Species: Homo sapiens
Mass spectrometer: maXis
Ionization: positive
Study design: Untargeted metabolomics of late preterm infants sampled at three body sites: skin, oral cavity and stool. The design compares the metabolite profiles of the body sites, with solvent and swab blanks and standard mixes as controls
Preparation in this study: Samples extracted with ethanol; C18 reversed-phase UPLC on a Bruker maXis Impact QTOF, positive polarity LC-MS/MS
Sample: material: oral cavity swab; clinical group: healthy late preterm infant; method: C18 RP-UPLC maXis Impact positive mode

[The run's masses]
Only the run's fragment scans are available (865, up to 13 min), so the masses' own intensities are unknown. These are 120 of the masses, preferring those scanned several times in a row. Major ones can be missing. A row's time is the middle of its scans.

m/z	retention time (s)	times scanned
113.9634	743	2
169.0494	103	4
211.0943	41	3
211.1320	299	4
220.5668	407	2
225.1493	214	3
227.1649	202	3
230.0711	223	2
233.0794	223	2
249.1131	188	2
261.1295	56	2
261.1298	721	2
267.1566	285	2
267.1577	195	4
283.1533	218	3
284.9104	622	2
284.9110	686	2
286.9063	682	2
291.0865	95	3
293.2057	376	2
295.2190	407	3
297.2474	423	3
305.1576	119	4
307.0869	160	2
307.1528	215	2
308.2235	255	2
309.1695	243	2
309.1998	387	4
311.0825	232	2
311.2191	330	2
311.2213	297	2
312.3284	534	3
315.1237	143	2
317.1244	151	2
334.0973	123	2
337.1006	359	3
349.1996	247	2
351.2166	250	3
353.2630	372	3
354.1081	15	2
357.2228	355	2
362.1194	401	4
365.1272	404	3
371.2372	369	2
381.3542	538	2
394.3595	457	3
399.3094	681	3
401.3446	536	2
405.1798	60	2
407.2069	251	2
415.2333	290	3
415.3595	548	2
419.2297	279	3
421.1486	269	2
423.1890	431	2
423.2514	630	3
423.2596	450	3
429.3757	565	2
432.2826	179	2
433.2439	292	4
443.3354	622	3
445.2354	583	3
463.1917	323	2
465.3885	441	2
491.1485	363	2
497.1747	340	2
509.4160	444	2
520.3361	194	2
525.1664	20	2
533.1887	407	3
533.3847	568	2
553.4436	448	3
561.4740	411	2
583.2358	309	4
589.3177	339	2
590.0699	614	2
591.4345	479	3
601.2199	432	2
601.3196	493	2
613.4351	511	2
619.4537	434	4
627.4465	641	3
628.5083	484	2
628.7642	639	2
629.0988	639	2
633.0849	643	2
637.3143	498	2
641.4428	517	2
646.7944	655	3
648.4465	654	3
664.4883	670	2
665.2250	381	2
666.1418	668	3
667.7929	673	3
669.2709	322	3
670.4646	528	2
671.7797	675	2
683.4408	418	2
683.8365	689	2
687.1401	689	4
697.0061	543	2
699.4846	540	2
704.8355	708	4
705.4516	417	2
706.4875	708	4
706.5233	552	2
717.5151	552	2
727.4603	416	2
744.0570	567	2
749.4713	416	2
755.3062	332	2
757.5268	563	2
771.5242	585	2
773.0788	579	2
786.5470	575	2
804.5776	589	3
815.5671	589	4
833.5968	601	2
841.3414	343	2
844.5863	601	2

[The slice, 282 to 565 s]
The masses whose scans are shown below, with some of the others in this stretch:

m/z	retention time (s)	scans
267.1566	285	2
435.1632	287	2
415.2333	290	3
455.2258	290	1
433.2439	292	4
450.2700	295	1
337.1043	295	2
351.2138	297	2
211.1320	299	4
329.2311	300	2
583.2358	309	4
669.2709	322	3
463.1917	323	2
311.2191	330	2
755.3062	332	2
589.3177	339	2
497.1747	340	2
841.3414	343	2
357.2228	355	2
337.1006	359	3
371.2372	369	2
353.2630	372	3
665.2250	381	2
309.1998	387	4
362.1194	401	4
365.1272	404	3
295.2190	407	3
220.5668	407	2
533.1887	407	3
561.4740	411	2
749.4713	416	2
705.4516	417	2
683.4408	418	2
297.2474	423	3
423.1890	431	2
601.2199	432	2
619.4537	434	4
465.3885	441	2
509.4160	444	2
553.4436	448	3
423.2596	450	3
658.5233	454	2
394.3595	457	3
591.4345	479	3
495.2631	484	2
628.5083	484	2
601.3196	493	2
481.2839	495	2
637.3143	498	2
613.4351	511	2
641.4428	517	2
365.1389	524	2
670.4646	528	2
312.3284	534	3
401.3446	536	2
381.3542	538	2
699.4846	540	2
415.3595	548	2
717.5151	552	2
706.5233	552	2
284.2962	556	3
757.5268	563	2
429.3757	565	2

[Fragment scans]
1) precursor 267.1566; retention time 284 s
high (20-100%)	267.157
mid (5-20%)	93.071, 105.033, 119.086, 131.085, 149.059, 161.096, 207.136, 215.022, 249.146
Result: Best ion formula, uncertain: C15H23O4+.
Peak formulas, by exact mass: 93.071 = C7H9+; 105.033 = C7H5O+; 119.086 = C9H11+; 131.085 = C10H11+; 149.059 = C9H9O2+; 161.096 = C11H13O+; 249.146 = C15H21O3+ (H2O lost); 267.157 = precursor
Candidates, with the chance of each: CC1=COC2OC3(C)CCC4C(C)CCC1C24OO3 as [M+H]+, p=11%; Dihydroartemisinin, CC1CCC2C(C)C(O)OC3OC4(C)CCC1C32OO4 as [M+H-H2O]+, p=3%; not listed, p=86%

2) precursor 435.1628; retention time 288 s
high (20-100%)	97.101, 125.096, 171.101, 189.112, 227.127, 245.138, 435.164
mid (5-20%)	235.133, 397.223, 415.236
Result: Best ion formula, uncertain: C20H28NaO9+. This scan alone may not settle the call.
Peak formulas, by exact mass: 97.101 = C7H13+; 125.096 = C8H13O+; 171.101 = C9H15O3+; 189.112 = C9H17O4+; 435.164 = precursor

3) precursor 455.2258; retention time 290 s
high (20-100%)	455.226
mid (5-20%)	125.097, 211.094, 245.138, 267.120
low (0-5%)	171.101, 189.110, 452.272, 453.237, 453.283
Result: Best ion formula, uncertain: C21H36NaO9+.
Peak formulas, by exact mass: 125.097 = C8H13O+; 211.094 = C9H16NaO4+; 455.226 = precursor

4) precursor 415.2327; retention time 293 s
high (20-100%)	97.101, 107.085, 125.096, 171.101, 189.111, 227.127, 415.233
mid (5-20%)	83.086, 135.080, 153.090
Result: Best ion formula, uncertain: C21H35O8+.
Peak formulas, by exact mass: 83.086 = C6H11+; 97.101 = C7H13+; 107.085 = C8H11+; 125.096 = C8H13O+; 135.080 = C9H11O+; 153.090 = C9H13O2+; 171.101 = C9H15O3+; 189.111 = C9H17O4+; 227.127 = C12H19O4+; 415.233 = precursor

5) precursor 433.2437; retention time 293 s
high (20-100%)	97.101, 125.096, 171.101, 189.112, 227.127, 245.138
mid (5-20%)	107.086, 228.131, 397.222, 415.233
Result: Probably not a sample metabolite as such: magnesium adduct ion, MgC18H39N3O5S+.

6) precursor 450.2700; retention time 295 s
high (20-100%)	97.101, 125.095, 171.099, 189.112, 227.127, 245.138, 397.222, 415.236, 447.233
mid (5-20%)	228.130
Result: Best ion formula, uncertain: C21H40NO9+.
Peak formulas, by exact mass: 97.101 = C7H13+; 125.095 = C8H13O+; 189.112 = C9H17O4+; 227.127 = C12H19O4+; 245.138 = C12H21O5+; 397.222 = C21H33O7+ (2 H2O + NH3 lost); 415.236 = C21H35O8+ (H2O + NH3 lost)

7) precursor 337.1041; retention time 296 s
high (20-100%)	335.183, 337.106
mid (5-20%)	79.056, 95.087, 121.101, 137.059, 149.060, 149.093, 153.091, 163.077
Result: Best ion formula, uncertain: C18H18NaO5+. This scan alone may not settle the call.

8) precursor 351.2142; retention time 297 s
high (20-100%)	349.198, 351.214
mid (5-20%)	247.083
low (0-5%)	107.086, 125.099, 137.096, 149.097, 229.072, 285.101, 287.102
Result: Ion formula C20H31O5+; adduct and structure open. This scan alone may not settle the call.

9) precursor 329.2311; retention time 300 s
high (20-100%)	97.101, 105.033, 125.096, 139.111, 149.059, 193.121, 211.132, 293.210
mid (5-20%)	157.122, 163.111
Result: Tentatively the lipid FA 18:2;O3 (C18H32O5, [M+H]+).
Peak formulas, by exact mass: 97.101 = C7H13+; 105.033 = C7H5O+; 125.096 = C8H13O+; 139.111 = C9H15O+; 149.059 = C9H9O2+; 157.122 = C9H17O2+; 163.111 = C11H15O+; 211.132 = C12H19O3+; 293.210 = C18H29O3+ (2 H2O lost)

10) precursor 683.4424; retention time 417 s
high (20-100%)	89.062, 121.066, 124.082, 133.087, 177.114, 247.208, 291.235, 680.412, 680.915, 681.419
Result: Best ion formula, uncertain: C35H64NaO11+. This scan alone may not settle the call.
Peak formulas, by exact mass: 121.066 = C8H9O+; 133.087 = C6H13O3+; 177.114 = C8H17O4+; 247.208 = C17H27O+; 291.235 = C19H31O2+
Candidates for C35H64O11 [M+Na]+, with the chance of each: CCCCCCCCCc1ccc(OCCOCCOCCOCCOCCOCCOCCOCCOCCOCCO)cc1, p=36%; not listed, p=64%

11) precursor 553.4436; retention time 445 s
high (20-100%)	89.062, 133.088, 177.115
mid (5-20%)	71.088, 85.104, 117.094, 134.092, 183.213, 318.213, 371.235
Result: Best ion formula, uncertain: C28H61N2O8+. Another ion of the same compound would help confirm this.
Peak formulas, by exact mass: 371.235 = C15H35N2O8+

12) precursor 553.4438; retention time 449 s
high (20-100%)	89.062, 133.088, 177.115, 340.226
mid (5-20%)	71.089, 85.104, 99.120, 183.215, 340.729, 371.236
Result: Best ion formula, uncertain: C28H61N2O8+. Another ion of the same compound would help confirm this. Some main peaks are unassigned, so the spectrum may be mixed.

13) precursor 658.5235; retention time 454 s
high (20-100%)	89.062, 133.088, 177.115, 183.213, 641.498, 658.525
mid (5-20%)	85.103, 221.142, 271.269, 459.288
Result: Best ion formula, uncertain: C37H72NO8+. The call may need more than this one scan.
Peak formulas, by exact mass: 183.213 = C13H27+; 641.498 = C37H69O8+ (NH3 lost); 658.525 = precursor

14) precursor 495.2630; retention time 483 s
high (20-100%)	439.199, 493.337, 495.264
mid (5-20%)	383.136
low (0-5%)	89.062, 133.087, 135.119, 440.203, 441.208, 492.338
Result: Best ion formula, uncertain: C30H40O4P+. This scan alone may not settle the call.

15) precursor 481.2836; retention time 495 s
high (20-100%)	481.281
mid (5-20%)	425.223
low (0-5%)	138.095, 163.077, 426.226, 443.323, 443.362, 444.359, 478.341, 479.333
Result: Best ion formula, uncertain: C32H37N2O2+. This scan alone may not settle the call.

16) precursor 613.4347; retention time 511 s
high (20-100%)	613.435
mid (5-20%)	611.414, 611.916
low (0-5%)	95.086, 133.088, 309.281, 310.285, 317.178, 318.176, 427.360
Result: Best ion formula, uncertain: C32H62NaO9+. Another ion of the same compound would help confirm this.

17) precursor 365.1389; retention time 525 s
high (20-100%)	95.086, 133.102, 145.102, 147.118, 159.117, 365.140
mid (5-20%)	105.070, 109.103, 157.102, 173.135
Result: Best ion formula, uncertain: C22H21O5+.
Peak formulas, by exact mass: 95.086 = C7H11+; 105.070 = C8H9+; 109.103 = C8H13+; 133.102 = C10H13+; 145.102 = C11H13+; 147.118 = C11H15+; 157.102 = C12H13+; 159.117 = C12H15+; 365.140 = precursor

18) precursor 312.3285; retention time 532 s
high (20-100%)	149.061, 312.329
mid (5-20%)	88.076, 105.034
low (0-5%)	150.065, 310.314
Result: Ion formula C20H42NO+; adduct and structure open. This scan alone may not settle the call.

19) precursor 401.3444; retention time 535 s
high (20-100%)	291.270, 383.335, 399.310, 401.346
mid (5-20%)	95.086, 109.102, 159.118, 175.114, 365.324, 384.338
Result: Likely formula C27H44O2 ([M+H]+, ion C27H45O2+). Likely class: Steroids and steroid derivatives. This scan alone may not settle the call.
Peak formulas, by exact mass: 95.086 = C7H11+; 109.102 = C8H13+; 159.118 = C12H15+; 175.114 = C12H15O+; 291.270 = C20H35O+; 365.324 = C27H41+ (2 H2O lost); 383.335 = C27H43O+ (H2O lost); 401.346 = precursor

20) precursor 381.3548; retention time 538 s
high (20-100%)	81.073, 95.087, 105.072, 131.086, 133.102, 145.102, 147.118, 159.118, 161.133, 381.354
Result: Likely formula C28H48O2 ([M+H-2H2O]+, ion C28H45+).
Peak formulas, by exact mass: 95.087 = C7H11+; 105.072 = C8H9+; 131.086 = C10H11+; 133.102 = C10H13+; 145.102 = C11H13+; 147.118 = C11H15+; 159.118 = C12H15+; 161.133 = C12H17+; 381.354 = precursor

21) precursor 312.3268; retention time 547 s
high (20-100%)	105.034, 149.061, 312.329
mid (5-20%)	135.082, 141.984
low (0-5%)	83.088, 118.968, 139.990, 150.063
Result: Best ion formula, uncertain: C20H42NO+. This scan alone may not settle the call.

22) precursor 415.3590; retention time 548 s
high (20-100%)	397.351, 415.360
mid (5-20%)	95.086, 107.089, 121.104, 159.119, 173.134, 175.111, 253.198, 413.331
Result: Best ion formula, uncertain: C28H47O2+. This scan alone may not settle the call.
Peak formulas, by exact mass: 95.086 = C7H11+; 173.134 = C13H17+; 175.111 = C12H15O+; 397.351 = C28H45O+ (H2O lost); 415.360 = precursor
Candidates for C28H46O2 [M+H]+, with the chance of each: CC(C)C(C)CCC(C)C1CCC2C3C(C=O)=C4CC(O)CCC4(C)C3CCC12C, p=19%; C=C1C(=CC=C2CCCC3(C)C2CCC3C(C)CCC(C)C(C)C)CC(O)CC1O, p=18%; CCC(CCCC1CCC2C3C(=O)C=C4CC(O)CCC4(C)C3CCC12C)C(C)C, p=5%; CC(CCCC(C)(C)C)C1CCC2C3C(=O)C=C4CC(O)CCC4(C)C3CCC12C, p=4%; 7-Ketocampesterol, CC(C)C(C)CCC(C)C1CCC2C3C(=O)C=C4CC(O)CCC4(C)C3CCC12C, p=3%; not listed, p=51%

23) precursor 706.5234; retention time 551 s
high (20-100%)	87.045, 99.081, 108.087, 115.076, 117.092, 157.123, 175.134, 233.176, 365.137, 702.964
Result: Best ion formula, uncertain: C41H73NO6P+. Another ion of the same compound would help confirm this.

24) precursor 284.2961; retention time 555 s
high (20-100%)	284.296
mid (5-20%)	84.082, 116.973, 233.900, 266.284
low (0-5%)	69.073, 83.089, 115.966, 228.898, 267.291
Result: Likely formula C18H37NO ([M+H]+, ion C18H38NO+).

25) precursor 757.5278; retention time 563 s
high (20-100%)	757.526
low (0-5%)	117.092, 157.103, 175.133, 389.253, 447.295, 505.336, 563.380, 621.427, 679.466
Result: Best ion formula, uncertain: C42H75N2NaO6P+. Another ion of the same compound would help confirm this.
Peak formulas, by exact mass: 117.092 = C6H13O2+; 157.103 = C12H13+; 175.133 = C9H19O3+; 757.526 = precursor

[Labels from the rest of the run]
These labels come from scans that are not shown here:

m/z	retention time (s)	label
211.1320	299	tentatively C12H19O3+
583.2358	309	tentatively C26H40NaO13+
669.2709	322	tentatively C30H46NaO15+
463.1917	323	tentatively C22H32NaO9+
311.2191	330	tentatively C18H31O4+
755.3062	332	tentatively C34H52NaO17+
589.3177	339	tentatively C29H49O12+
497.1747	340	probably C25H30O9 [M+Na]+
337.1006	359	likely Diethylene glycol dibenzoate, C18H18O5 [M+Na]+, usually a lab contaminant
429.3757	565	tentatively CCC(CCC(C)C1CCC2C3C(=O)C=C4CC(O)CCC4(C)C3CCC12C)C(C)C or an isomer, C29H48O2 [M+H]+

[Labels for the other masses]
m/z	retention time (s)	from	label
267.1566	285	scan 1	tentatively C15H23O4+
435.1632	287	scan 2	tentatively C20H28NaO9+
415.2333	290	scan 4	tentatively C21H35O8+
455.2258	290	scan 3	tentatively C21H36NaO9+
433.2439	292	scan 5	probably a magnesium adduct ion
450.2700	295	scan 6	tentatively C21H40NO9+
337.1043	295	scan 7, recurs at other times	tentatively C18H18NaO5+ (perhaps background, or a peak's tail)
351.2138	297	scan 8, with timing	probably C20H31O5+, though it may just be [M+Na]+ of the molecule that gives 329.2311 (tentatively FA 18:2;O3)
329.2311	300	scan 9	tentatively FA 18:2;O3, C18H32O5 [M+H]+
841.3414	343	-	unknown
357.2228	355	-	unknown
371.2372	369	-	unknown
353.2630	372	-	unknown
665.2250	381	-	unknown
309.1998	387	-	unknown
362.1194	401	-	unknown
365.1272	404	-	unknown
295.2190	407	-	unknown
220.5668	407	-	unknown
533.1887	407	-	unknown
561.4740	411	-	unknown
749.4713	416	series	probably a PEG-type polymer or detergent, in a series with steps of C2H4O
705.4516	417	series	probably a PEG-type polymer or detergent, in a series with steps of C2H4O
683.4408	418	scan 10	tentatively C35H64NaO11+, in a PEG-type series, so probably a contaminant
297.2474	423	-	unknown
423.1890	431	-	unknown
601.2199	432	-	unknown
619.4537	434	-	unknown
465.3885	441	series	probably a PEG-type polymer or detergent, in a series with steps of C2H4O
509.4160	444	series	probably a PEG-type polymer or detergent, in a series with steps of C2H4O
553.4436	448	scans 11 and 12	tentatively C28H61N2O8+
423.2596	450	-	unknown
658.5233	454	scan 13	tentatively C37H72NO8+
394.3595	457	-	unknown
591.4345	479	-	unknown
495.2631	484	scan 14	tentatively C30H40O4P+
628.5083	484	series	probably a PEG-type polymer or detergent, in a series with steps of C2H4O
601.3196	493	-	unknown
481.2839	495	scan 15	tentatively C32H37N2O2+
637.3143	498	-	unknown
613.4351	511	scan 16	tentatively C32H62NaO9+
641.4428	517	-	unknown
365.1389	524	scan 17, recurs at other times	tentatively C22H21O5+ (perhaps background, or a peak's tail)
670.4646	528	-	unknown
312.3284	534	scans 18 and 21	probably C20H42NO+
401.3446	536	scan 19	probably C27H44O2 [M+H]+
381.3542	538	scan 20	probably C28H48O2 [M+H-2H2O]+
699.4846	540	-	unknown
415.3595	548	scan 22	tentatively C28H47O2+
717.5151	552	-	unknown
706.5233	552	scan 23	tentatively C41H73NO6P+
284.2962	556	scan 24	probably C18H37NO [M+H]+
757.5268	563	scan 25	tentatively C42H75N2NaO6P+